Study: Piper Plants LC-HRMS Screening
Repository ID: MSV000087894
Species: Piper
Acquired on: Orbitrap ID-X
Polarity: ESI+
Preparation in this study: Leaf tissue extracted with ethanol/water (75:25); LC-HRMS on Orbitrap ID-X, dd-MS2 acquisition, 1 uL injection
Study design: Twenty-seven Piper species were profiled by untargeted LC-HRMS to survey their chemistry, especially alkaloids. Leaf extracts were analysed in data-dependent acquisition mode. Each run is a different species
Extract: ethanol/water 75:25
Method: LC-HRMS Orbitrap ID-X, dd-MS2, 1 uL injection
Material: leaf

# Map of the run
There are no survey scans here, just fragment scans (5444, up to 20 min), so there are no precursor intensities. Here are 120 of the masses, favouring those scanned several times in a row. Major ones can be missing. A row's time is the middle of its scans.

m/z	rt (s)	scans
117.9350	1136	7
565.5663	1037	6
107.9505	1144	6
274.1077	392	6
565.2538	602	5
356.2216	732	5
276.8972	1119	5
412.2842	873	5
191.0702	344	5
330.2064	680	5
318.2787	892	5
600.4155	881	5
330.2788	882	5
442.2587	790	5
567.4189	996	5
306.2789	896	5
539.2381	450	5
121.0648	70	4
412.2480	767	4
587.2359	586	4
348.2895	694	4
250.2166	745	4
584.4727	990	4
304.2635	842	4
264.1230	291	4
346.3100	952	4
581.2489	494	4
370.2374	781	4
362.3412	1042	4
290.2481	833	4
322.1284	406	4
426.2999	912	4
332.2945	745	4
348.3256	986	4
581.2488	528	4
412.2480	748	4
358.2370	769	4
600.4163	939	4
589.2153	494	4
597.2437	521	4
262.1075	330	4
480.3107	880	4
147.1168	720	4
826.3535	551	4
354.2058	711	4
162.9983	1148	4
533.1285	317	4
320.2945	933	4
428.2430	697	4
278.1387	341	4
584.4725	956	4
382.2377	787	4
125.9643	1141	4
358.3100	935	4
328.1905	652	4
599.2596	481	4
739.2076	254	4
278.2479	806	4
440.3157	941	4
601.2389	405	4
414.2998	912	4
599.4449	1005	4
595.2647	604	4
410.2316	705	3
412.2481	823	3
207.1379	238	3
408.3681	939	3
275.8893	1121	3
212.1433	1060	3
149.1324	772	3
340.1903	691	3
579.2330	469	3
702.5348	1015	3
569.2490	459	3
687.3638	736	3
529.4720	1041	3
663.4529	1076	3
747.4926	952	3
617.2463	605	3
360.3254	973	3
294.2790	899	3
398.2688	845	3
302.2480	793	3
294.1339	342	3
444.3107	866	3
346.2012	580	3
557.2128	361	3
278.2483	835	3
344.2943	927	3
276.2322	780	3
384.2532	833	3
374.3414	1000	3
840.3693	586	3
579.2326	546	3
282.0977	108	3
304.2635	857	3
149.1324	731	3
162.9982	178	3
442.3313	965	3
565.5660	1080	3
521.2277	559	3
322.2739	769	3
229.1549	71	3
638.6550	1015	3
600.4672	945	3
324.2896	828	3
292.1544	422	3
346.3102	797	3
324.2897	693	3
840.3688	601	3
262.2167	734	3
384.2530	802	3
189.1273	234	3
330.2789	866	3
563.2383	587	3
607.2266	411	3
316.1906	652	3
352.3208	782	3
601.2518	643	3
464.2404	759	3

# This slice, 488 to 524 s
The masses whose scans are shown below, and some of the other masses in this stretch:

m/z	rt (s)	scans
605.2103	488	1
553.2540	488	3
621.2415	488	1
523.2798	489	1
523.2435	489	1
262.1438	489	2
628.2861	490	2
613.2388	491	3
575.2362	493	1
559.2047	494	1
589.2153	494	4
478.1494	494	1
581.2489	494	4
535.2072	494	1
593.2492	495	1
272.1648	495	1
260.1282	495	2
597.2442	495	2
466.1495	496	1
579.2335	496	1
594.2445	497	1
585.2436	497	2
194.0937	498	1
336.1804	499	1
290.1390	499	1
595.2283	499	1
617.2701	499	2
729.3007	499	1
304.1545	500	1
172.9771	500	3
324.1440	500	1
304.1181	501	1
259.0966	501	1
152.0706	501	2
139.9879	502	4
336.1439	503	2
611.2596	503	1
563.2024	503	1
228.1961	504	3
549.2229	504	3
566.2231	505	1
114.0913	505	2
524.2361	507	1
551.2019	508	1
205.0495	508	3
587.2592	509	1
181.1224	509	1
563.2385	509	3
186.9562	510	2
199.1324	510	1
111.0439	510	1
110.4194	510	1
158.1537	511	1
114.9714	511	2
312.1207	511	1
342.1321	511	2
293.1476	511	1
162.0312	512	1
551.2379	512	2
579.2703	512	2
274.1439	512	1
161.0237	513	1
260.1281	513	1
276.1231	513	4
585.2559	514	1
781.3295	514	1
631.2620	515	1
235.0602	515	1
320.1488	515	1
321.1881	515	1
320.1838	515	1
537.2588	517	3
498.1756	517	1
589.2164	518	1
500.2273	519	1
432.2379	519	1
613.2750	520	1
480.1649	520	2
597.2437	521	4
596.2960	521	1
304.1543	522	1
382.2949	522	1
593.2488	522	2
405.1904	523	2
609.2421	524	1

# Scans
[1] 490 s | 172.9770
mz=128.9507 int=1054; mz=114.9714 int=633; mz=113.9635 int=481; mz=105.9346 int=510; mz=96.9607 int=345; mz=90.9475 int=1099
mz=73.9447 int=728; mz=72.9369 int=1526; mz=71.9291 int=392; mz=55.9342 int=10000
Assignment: Likely inorganic or metal-containing ion. Estimated probability 0.80.

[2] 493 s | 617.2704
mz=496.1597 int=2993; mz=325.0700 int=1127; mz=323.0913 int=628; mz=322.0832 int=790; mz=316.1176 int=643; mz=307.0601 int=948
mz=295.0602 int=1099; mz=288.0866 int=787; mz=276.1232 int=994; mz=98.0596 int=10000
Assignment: Low-mass fragments fit 98.0596 C5H8NO+. Formula: undetermined. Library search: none.

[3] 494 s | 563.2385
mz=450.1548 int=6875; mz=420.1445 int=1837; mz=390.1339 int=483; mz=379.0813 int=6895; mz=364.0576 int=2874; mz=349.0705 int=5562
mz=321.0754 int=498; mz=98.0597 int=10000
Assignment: Ion formula C31H35N2O8+; adduct and structure open. This ion alone may not settle the call. Estimated probability 0.93.
Peak assignments:
450.1548 C25H24NO7+ (loss of C6H11NO)
420.1445 C24H22NO6+ (loss of C7H13NO2)
390.1339 C23H20NO5+ (loss of C8H15NO3)
379.0813 C21H15O7+ (loss of C10H20N2O)
364.0576 C20H12O7+•
349.0705 C20H13O6+
321.0754 C19H13O5+
98.0597 C5H8NO+

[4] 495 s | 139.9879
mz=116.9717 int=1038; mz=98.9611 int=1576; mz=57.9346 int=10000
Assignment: Likely inorganic or metal-containing ion. Estimated probability 0.80.

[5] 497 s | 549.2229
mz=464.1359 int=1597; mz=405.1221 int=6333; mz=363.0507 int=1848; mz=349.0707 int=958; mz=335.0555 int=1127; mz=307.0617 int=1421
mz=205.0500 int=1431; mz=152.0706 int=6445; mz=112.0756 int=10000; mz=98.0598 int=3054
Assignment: Low-mass fragments fit 152.0706 C8H10NO2+, 112.0756 C6H10NO+, 98.0598 C5H8NO+. Formula: undetermined. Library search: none.

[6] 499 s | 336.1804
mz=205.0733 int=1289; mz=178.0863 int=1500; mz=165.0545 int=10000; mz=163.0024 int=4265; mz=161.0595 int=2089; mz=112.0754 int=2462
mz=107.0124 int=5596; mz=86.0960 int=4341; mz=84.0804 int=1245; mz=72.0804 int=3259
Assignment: Ion C18H26NO5+, likely [M+H]+ of C18H25NO5; structure open. Estimated probability 0.87.
Peak assignments:
205.0733 C11H11NO3+•
178.0863 C10H12NO2+ (loss of C8H14O3)
165.0545 C9H9O3+ (loss of C9H17NO2)
161.0595 C10H9O2+ (loss of C8H17NO3)
112.0754 C6H10NO+
86.0960 C5H12N+
84.0804 C5H10N+
72.0804 C4H10N+

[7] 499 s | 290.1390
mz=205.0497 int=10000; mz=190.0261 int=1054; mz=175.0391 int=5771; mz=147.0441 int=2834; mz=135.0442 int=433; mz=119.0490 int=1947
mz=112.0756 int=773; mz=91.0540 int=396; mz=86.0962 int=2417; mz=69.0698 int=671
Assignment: [M+H]+ of C16H19NO4; a weak lead is COc1cc2c(cc1C=CC(=O)N1CCCCC1)OCO2 or something close to it. Estimated probability 0.52.
Candidates for C16H19NO4 [M+H]+, with the chance of each:
COc1cc2c(cc1C=CC(=O)N1CCCCC1)OCO2, p=0.38
COc1cc(C=CC(=O)N2CCCCC2)cc2c1OCO2, p=0.04
not listed, p=0.58
Peak assignments:
205.0497 C11H9O4+ (loss of C5H11N)
190.0261 C10H6O4+•
175.0391 C10H7O3+ (loss of C6H13NO)
147.0441 C9H7O2+ (loss of C7H13NO2)
135.0442 C8H7O2+ (loss of C8H13NO2)
119.0490 C8H7O+ (loss of C8H13NO3)
112.0756 C6H10NO+ (loss of C10H10O3)
86.0962 C5H12N+
69.0698 C5H9+

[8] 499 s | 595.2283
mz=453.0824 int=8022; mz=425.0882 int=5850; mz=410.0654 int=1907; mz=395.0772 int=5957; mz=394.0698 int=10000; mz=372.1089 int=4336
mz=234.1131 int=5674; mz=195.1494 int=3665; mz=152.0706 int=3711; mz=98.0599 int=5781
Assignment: Best ion formula, uncertain: C31H35N2O10+. This ion alone may not settle the call. Estimated probability 0.74.
Peak assignments:
453.0824 C23H17O10+ (loss of C8H18N2)
372.1089 C22H16N2O4+•
195.1494 C11H19N2O+
152.0706 C8H10NO2+
98.0599 C5H8NO+

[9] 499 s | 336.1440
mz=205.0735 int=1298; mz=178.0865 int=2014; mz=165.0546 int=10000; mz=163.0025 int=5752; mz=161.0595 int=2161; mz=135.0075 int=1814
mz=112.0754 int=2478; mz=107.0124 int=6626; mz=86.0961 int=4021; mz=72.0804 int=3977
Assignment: Ion formula C17H22NO6+; adduct and structure open. Estimated probability 0.97.
Peak assignments:
205.0735 C11H11NO3+•
178.0865 C10H12NO2+ (loss of C7H10O4)
165.0546 C9H9O3+ (loss of C8H13NO3)
161.0595 C10H9O2+ (loss of C7H13NO4)
112.0754 C6H10NO+
86.0961 C5H12N+
72.0804 C4H10N+

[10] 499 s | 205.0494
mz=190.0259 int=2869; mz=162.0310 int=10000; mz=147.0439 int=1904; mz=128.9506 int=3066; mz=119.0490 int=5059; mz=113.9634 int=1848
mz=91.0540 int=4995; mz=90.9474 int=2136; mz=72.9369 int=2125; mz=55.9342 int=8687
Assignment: Best ion formula, uncertain: C11H9O4+. May be an in-source fragment. Estimated probability 0.76.
Peak assignments:
190.0259 C10H6O4+•
162.0310 C9H6O3+•
147.0439 C9H7O2+ (loss of C2H2O2)
119.0490 C8H7O+ (loss of C3H2O3)
91.0540 C7H7+ (loss of C4H2O4)

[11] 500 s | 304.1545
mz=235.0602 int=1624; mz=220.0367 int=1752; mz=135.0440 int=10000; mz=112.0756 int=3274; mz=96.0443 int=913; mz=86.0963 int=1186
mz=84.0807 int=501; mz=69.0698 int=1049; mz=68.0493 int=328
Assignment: Ion C17H22NO4+, likely [M+H]+ of C17H21NO4; structure open. Estimated probability 0.94.
Candidates for C17H21NO4 [M+H]+, with the chance of each:
O=C(CCc1ccc2c(c1)OCO2)CC(=O)N1CCCCC1 (in silico), p=0.17
not listed, p=0.83
Peak assignments:
135.0440 C8H7O2+ (loss of C9H15NO2)
112.0756 C6H10NO+ (loss of C11H12O3)
96.0443 C5H6NO+
86.0963 C5H12N+
84.0807 C5H10N+
69.0698 C5H9+

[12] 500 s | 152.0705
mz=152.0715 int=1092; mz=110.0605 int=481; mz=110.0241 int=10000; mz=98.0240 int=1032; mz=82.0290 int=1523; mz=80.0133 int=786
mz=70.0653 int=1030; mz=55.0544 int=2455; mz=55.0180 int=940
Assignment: Ion formula C8H10NO2+; adduct and structure open. Estimated probability 1.00.
Peak assignments:
152.0715 C8H10NO2+ precursor
110.0605 C6H8NO+ (loss of C2H2O)
110.0241 C5H4NO2+ (loss of C3H6)
98.0240 C4H4NO2+ (loss of C4H6)
82.0290 C4H4NO+ (loss of C4H6O)
80.0133 C4H2NO+ (loss of C4H8O)
70.0653 C4H8N+ (loss of C4H2O2)
55.0544 C4H7+ (loss of C4H3NO2)
55.0180 C3H3O+ (loss of C5H7NO)

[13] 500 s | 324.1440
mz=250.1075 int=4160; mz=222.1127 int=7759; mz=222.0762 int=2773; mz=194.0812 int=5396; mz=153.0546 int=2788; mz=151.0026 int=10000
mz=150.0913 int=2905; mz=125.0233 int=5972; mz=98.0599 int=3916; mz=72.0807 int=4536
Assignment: Ion formula C16H22NO6+; adduct and structure open. Estimated probability 0.98.
Peak assignments:
250.1075 C13H16NO4+ (loss of C3H6O2)
222.1127 C12H16NO3+ (loss of C4H6O3)
222.0762 C11H12NO4+ (loss of C5H10O2)
194.0812 C10H12NO3+ (loss of C6H10O3)
153.0546 C8H9O3+ (loss of C8H13NO3)
150.0913 C9H12NO+ (loss of C7H10O5)
125.0233 C6H5O3+ (loss of C10H17NO3)
98.0599 C5H8NO+
72.0807 C4H10N+

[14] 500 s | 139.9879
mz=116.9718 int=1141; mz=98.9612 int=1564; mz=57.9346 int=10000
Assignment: Likely inorganic or metal-containing ion. Estimated probability 0.80.

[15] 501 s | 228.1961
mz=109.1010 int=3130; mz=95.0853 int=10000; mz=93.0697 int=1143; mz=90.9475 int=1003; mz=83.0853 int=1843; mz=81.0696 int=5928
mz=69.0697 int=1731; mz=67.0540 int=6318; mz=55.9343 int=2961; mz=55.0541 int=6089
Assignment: Ion formula C13H26NO2+; adduct and structure open. Estimated probability 1.00.
Peak assignments:
109.1010 C8H13+ (loss of C5H13NO2)
95.0853 C7H11+ (loss of C6H15NO2)
93.0697 C7H9+
83.0853 C6H11+ (loss of C7H15NO2)
81.0696 C6H9+ (loss of C7H17NO2)
69.0697 C5H9+ (loss of C8H17NO2)
67.0540 C5H7+ (loss of C8H19NO2)
55.0541 C4H7+ (loss of C9H19NO2)

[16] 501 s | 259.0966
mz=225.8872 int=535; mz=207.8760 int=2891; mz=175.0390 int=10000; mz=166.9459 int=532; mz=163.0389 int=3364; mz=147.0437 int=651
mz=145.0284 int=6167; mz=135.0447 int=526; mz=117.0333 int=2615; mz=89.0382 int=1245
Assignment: Ion formula C15H15O4+; adduct and structure open. Estimated probability 0.98.
Peak assignments:
175.0390 C10H7O3+ (loss of C5H8O)
163.0389 C9H7O3+ (loss of C6H8O)
147.0437 C9H7O2+ (loss of C6H8O2)
145.0284 C9H5O2+ (loss of C6H10O2)
135.0447 C8H7O2+ (loss of C7H8O2)
117.0333 C8H5O+ (loss of C7H10O3)
89.0382 C7H5+ (loss of C8H10O4)

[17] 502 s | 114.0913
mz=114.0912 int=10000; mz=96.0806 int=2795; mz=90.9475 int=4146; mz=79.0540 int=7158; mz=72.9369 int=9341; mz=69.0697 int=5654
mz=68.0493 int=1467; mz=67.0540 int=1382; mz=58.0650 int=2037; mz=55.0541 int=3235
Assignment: Ion C6H12NO+, likely [M+H]+ of C6H11NO; structure open. Estimated probability 0.79.
Candidates, with the chance of each:
Caprolactam, OC1=NCCCCC1 as [M+H]+, p=0.12
Aminocaproic acid, NCCCCCC(=O)O as [M+H-H2O]+, p=0.04
Leucine, CC(C)CC(N)C(=O)O as [M+H-H2O]+, p=0.04
3-iminohexan-2-one, CCCC(=N)C(C)=O as [M+H]+, p=0.03
not listed, p=0.77
Peak assignments:
114.0912 C6H12NO+ precursor
96.0806 C6H10N+ (loss of H2O)
79.0540 C6H7+ (loss of H2O + NH3)
69.0697 C5H9+ (loss of CH3NO)
68.0493 C4H6N+ (loss of C2H6O)
67.0540 C5H7+ (loss of CH5NO)
58.0650 C3H8N+ (loss of C3H4O)
55.0541 C4H7+ (loss of C2H5NO)

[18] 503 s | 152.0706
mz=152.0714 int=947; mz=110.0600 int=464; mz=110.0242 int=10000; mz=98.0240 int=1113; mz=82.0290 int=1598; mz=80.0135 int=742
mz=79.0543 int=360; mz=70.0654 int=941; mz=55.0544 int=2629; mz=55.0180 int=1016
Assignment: Ion formula C8H10NO2+; adduct and structure open. Estimated probability 1.00.
Peak assignments:
152.0714 C8H10NO2+ precursor
110.0600 C6H8NO+ (loss of C2H2O)
110.0242 C5H4NO2+ (loss of C3H6)
98.0240 C4H4NO2+ (loss of C4H6)
82.0290 C4H4NO+ (loss of C4H6O)
80.0135 C4H2NO+ (loss of C4H8O)
70.0654 C4H8N+ (loss of C4H2O2)
55.0544 C4H7+ (loss of C4H3NO2)
55.0180 C3H3O+ (loss of C5H7NO)

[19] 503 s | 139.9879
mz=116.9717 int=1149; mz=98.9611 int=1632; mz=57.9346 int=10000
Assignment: Likely inorganic or metal-containing ion. Estimated probability 0.80.

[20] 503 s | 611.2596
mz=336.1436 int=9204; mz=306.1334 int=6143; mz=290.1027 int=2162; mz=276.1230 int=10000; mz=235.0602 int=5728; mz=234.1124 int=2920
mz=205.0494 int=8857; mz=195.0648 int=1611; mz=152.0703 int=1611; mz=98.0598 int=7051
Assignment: The ion at 306.1334 would be the monomer if this is a proton-bound dimer. Low-mass fragments fit 152.0703 C8H10NO2+, 98.0598 C5H8NO+. Formula candidates: C32H39N2O10+, score 0.22. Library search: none.

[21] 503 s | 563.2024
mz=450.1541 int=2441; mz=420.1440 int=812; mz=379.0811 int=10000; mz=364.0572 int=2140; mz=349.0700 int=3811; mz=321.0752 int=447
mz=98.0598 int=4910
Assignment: Low-mass fragments fit 98.0598 C5H8NO+. Formula candidates: C30H31N2O9+, score 0.30. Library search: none.

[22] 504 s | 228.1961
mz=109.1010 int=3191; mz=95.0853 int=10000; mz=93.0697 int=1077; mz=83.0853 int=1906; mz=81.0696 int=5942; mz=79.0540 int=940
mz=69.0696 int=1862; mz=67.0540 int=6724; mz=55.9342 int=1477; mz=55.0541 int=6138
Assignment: Ion formula C13H26NO2+; adduct and structure open. Estimated probability 1.00.
Peak assignments:
109.1010 C8H13+ (loss of C5H13NO2)
95.0853 C7H11+ (loss of C6H15NO2)
93.0697 C7H9+
83.0853 C6H11+ (loss of C7H15NO2)
81.0696 C6H9+ (loss of C7H17NO2)
79.0540 C6H7+
69.0696 C5H9+ (loss of C8H17NO2)
67.0540 C5H7+ (loss of C8H19NO2)
55.0541 C4H7+ (loss of C9H19NO2)

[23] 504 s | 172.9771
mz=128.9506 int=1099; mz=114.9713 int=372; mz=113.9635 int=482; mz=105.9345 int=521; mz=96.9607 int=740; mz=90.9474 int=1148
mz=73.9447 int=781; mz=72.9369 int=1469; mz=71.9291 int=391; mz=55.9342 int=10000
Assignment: Likely inorganic or metal-containing ion. Estimated probability 0.80.

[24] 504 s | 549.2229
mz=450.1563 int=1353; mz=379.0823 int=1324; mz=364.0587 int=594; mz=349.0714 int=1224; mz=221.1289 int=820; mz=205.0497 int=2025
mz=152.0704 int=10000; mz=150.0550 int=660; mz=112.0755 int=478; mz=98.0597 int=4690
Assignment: Low-mass fragments fit 152.0704 C8H10NO2+, 98.0597 C5H8NO+. Formula: undetermined. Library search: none.

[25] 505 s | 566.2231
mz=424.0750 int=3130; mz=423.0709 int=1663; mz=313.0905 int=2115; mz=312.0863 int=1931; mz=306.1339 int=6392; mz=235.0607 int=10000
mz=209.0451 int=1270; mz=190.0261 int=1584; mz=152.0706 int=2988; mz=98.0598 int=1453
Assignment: Low-mass fragments fit 152.0706 C8H10NO2+, 98.0598 C5H8NO+. Formula: undetermined. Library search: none.

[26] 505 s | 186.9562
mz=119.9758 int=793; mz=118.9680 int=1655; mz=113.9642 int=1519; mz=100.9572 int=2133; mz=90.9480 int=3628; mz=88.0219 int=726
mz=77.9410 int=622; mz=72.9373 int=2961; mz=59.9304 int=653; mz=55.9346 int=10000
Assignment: Likely inorganic or metal-containing ion. Estimated probability 0.80.

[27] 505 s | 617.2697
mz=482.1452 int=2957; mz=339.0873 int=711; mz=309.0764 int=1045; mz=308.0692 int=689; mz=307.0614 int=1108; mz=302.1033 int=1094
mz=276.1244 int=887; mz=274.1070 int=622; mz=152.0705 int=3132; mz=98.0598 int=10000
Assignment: Low-mass fragments fit 152.0705 C8H10NO2+, 98.0598 C5H8NO+. Formula: undetermined. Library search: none.

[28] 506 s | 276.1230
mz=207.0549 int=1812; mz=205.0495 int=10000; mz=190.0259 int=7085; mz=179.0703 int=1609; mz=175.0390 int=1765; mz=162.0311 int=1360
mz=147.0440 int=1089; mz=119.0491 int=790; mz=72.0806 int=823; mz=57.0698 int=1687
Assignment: Ion formula C15H18NO4+; adduct and structure open. Estimated probability 1.00.
Peak assignments:
205.0495 C11H9O4+ (loss of C4H9N)
190.0259 C10H6O4+•
179.0703 C10H11O3+ (loss of C5H7NO)
175.0390 C10H7O3+ (loss of C5H11NO)
162.0311 C9H6O3+•
147.0440 C9H7O2+ (loss of C6H11NO2)
119.0491 C8H7O+ (loss of C7H11NO3)
72.0806 C4H10N+
57.0698 C4H9+

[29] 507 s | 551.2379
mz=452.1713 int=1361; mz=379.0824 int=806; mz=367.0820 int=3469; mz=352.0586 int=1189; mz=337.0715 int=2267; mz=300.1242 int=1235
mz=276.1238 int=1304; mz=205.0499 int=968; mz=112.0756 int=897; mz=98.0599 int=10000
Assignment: Ion C30H35N2O8+, likely [M+H]+ of C30H34N2O8; structure open. Estimated probability 0.91. Class: Benzodioxoles.
Peak assignments:
452.1713 C28H24N2O4+•
300.1242 C20H16N2O+•
205.0499 C11H9O4+
112.0756 C6H10NO+
98.0599 C5H8NO+

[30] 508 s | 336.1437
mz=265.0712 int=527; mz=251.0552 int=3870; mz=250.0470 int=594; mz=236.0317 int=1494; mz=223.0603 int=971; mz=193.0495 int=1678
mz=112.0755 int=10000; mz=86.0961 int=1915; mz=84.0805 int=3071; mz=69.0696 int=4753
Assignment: Best ion formula, uncertain: C17H22NO6+. Estimated probability 0.61.
Peak assignments:
251.0552 C12H11O6+ (loss of C5H11N)
236.0317 C11H8O6+•
223.0603 C11H11O5+ (loss of C6H11NO)
193.0495 C10H9O4+ (loss of C7H13NO2)
112.0755 C6H10NO+
86.0961 C5H12N+
84.0805 C5H10N+
69.0696 C5H9+

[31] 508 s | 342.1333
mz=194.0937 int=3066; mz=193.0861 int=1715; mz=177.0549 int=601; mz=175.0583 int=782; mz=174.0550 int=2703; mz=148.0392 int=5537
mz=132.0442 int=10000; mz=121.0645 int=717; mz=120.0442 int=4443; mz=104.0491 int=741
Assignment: The ion is best explained as C19H20NO5+.
Peak assignments:
194.0937 C11H14O3+•
193.0861 C11H13O3+ (loss of C8H7NO2)
177.0549 C10H9O3+ (loss of C9H11NO2)
174.0550 C10H8NO2+ (loss of C9H12O3)
148.0392 C8H6NO2+ (loss of C11H14O3)
132.0442 C8H6NO+
121.0645 C8H9O+
120.0442 C7H6NO+
104.0491 C7H6N+

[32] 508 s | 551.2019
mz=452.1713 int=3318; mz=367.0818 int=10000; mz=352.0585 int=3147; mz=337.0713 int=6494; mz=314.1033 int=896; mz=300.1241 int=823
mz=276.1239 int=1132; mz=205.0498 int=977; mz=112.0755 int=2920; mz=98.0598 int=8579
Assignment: Low-mass fragments fit 112.0755 C6H10NO+, 98.0598 C5H8NO+. Formula: undetermined. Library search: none.

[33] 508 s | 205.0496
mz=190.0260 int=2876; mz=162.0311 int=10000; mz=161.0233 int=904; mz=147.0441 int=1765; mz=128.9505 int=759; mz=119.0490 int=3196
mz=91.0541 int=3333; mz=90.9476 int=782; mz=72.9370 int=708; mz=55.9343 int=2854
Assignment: Ion formula C11H9O4+; adduct and structure open. May be an in-source fragment. Estimated probability 1.00.
Peak assignments:
190.0260 C10H6O4+•
162.0311 C9H6O3+•
161.0233 C9H5O3+ (loss of C2H4O)
147.0441 C9H7O2+ (loss of C2H2O2)
119.0490 C8H7O+ (loss of C3H2O3)
91.0541 C7H7+ (loss of C4H2O4)

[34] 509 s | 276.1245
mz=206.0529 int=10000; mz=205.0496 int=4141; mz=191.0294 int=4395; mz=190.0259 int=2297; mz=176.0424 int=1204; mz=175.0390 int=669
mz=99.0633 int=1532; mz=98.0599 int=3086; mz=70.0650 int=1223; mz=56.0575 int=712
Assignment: Ion formula C15H18NO4+; adduct and structure open. Some main peaks are unassigned, so the spectrum may be mixed.

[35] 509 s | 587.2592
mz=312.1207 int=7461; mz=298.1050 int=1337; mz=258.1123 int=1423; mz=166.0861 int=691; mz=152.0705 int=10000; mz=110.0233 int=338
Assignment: Low-mass fragments fit 166.0861 C9H12NO2+, 152.0705 C8H10NO2+. Formula candidates: C30H39N2O10+, score 0.26. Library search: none.

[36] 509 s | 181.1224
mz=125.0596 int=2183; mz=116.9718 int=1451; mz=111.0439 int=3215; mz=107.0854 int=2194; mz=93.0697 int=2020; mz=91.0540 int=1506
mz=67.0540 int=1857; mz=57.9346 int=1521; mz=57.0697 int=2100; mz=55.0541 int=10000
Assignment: Ion C11H17O2+, likely [M+H]+ of C11H16O2; structure open. Estimated probability 0.77.
Peak assignments:
125.0596 C7H9O2+ (loss of C4H8)
111.0439 C6H7O2+ (loss of C5H10)
107.0854 C8H11+ (loss of C3H6O2)
93.0697 C7H9+ (loss of C4H8O2)
91.0540 C7H7+ (loss of C4H10O2)
67.0540 C5H7+ (loss of C6H10O2)
57.0697 C4H9+ (loss of C7H8O2)
55.0541 C4H7+ (loss of C7H10O2)

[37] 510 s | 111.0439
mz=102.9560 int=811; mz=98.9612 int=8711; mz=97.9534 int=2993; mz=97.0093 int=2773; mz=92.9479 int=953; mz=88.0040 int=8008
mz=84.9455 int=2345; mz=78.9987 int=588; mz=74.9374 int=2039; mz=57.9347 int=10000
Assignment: Best ion formula, uncertain: C6H7O2+. May be an in-source fragment. Some main peaks are unassigned, so the spectrum may be mixed.

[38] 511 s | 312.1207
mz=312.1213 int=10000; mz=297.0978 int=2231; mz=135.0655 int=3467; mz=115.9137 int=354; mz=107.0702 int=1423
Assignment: Best ion formula, uncertain: C16H19NNaO4+. Estimated probability 0.85.
Peak assignments:
312.1213 C16H19NNaO4+ precursor
135.0655 C5H11O4+ (loss of C11H8NNa)
107.0702 C4H11O3+

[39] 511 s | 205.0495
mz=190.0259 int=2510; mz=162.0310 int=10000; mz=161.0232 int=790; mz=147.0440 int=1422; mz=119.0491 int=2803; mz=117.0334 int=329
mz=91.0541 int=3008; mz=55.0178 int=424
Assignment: Ion formula C11H9O4+; adduct and structure open. May be an in-source fragment. Estimated probability 1.00.
Peak assignments:
190.0259 C10H6O4+•
162.0310 C9H6O3+•
161.0232 C9H5O3+ (loss of C2H4O)
147.0440 C9H7O2+ (loss of C2H2O2)
119.0491 C8H7O+ (loss of C3H2O3)
91.0541 C7H7+ (loss of C4H2O4)
55.0178 C3H3O+ (loss of C8H6O3)

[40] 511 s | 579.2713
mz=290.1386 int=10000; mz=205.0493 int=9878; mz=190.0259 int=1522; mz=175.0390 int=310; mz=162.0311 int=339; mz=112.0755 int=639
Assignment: Ion formula C32H39N2O8+; adduct and structure open. Estimated probability 0.99.
Peak assignments:
290.1386 C16H20NO4+
205.0493 C11H9O4+
190.0259 C10H6O4+•
112.0755 C6H10NO+

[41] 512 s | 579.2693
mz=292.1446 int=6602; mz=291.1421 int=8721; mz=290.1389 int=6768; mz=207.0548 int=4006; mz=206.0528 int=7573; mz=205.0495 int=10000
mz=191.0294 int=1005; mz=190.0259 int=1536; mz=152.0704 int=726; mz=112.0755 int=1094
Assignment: Ion formula C32H39N2O8+; adduct and structure open. A better scan would help confirm this. Estimated probability 0.97.
Peak assignments:
292.1446 C20H20O2+•
291.1421 C13H23O7+
290.1389 C16H20NO4+
207.0548 C13H7N2O+
205.0495 C11H9O4+
191.0294 C5H7N2O6+
190.0259 C10H6O4+•
152.0704 C8H10NO2+
112.0755 C6H10NO+

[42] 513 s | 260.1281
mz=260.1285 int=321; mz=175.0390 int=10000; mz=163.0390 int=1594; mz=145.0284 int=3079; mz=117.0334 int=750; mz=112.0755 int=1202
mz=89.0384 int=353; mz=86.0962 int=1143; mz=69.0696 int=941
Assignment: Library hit: Ilepcimide; C15H17NO3; [M+H]+; O=C(C=Cc1ccc2c(c1)OCO2)N1CCCCC1.
Peak assignments:
260.1285 C15H18NO3+ precursor
175.0390 C10H7O3+ (loss of C5H11N)
163.0390 C9H7O3+ caffeoyl acylium
145.0284 C9H5O2+ (loss of C6H13NO)
117.0334 C8H5O+ (loss of C7H13NO2)
112.0755 C6H10NO+ (loss of C9H8O2)
89.0384 C7H5+ (loss of C8H13NO3)
86.0962 C5H12N+ (loss of C10H6O3)
69.0696 C5H9+ (loss of C10H9NO3)

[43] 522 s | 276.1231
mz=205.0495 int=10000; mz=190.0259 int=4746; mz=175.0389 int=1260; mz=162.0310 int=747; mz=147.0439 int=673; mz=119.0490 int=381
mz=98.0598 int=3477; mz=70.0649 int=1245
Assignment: Ion formula C15H18NO4+; adduct and structure open. May be an in-source fragment. Estimated probability 1.00.
Peak assignments:
205.0495 C11H9O4+ (loss of C4H9N)
190.0259 C10H6O4+•
175.0389 C10H7O3+ (loss of C5H11NO)
147.0439 C9H7O2+ (loss of C6H11NO2)
98.0598 C5H8NO+ (loss of C10H10O3)
70.0649 C4H8N+

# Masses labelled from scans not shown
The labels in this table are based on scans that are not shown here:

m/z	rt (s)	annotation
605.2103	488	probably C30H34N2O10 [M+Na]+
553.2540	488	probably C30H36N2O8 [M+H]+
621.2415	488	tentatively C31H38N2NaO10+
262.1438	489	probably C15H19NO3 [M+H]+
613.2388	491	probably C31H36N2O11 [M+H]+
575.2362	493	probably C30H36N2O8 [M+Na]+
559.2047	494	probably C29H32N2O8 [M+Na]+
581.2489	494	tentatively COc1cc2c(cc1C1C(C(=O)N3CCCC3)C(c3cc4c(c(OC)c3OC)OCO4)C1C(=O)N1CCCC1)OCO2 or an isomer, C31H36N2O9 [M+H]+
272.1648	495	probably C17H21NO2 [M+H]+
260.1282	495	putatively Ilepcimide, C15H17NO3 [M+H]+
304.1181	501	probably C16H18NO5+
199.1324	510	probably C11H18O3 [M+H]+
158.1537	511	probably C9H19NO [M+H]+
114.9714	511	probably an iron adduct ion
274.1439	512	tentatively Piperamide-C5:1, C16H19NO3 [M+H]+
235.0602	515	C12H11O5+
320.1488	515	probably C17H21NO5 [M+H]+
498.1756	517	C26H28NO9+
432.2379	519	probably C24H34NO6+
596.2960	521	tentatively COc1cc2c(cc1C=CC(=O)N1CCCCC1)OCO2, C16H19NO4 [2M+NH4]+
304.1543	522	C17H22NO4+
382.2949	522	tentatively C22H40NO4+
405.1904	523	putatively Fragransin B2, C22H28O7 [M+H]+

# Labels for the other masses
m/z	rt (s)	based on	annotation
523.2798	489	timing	probably [2M+H]+ of the molecule that gives 262.1438 (C15H19NO3)
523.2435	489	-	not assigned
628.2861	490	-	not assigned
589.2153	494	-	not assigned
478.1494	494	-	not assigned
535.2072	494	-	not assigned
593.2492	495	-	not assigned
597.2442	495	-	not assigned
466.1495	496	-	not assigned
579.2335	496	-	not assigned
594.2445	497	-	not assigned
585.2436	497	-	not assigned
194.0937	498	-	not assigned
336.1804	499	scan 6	probably C18H25NO5 [M+H]+
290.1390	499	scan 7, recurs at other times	tentatively COc1cc2c(cc1C=CC(=O)N1CCCCC1)OCO2 or an isomer, C16H19NO4 [M+H]+ (perhaps background, or a peak's tail)
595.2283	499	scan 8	tentatively C31H35N2O10+
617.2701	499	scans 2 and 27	not assigned
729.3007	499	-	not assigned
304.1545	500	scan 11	probably C17H21NO4 [M+H]+
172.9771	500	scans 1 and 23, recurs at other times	probably an inorganic or metal-containing ion (perhaps background, or a peak's tail)
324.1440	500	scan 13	C16H22NO6+
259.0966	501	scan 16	C15H15O4+
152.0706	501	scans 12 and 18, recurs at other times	C8H10NO2+ (perhaps background, or a peak's tail)
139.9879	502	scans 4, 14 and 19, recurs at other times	probably an inorganic or metal-containing ion (perhaps background, or a peak's tail)
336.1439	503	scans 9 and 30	C17H22NO6+
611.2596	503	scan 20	not assigned
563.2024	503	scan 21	not assigned
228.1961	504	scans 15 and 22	C13H26NO2+
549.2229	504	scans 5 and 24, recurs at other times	not assigned (perhaps background, or a peak's tail)
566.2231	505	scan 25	not assigned
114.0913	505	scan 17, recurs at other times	probably C6H11NO [M+H]+ (perhaps background, or a peak's tail)
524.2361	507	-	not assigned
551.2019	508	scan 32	not assigned
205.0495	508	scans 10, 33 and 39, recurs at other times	tentatively C11H9O4+ (perhaps background, or a peak's tail)
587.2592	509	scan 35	not assigned
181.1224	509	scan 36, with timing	probably [M+H-H2O]+ of the molecule that gives 199.1324 (C11H18O3)
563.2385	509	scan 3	probably C31H35N2O8+
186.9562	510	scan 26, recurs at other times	probably an inorganic or metal-containing ion (perhaps background, or a peak's tail)
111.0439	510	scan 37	tentatively C6H7O2+ (the spectrum may be mixed)
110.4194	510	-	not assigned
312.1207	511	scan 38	tentatively C16H19NNaO4+
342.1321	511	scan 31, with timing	C19H20NO5+, though it may just be [M+Na]+ of the molecule that gives 320.1488 (C17H21NO5)
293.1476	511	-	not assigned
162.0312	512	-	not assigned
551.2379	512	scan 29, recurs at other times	probably C30H34N2O8 [M+H]+ (perhaps background, or a peak's tail)
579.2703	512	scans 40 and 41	C32H39N2O8+
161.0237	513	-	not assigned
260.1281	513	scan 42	putatively Ilepcimide, C15H17NO3 [M+H]+
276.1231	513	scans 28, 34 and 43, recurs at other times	C15H18NO4+ (perhaps background, or a peak's tail)
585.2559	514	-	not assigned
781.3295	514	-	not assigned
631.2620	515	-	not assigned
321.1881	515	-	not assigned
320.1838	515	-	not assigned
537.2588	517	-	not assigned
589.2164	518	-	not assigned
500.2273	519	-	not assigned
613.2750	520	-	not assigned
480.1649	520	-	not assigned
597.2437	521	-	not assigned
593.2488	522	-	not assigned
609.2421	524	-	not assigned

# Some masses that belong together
- At 489 s, 2 masses probably come from one molecule, C15H19NO3: 262.1438 [M+H]+ and 523.2798 [2M+H]+.
- At 510 s, 2 masses probably come from one molecule, C11H18O3: 199.1324 [M+H]+ and 181.1224 [M+H-H2O]+.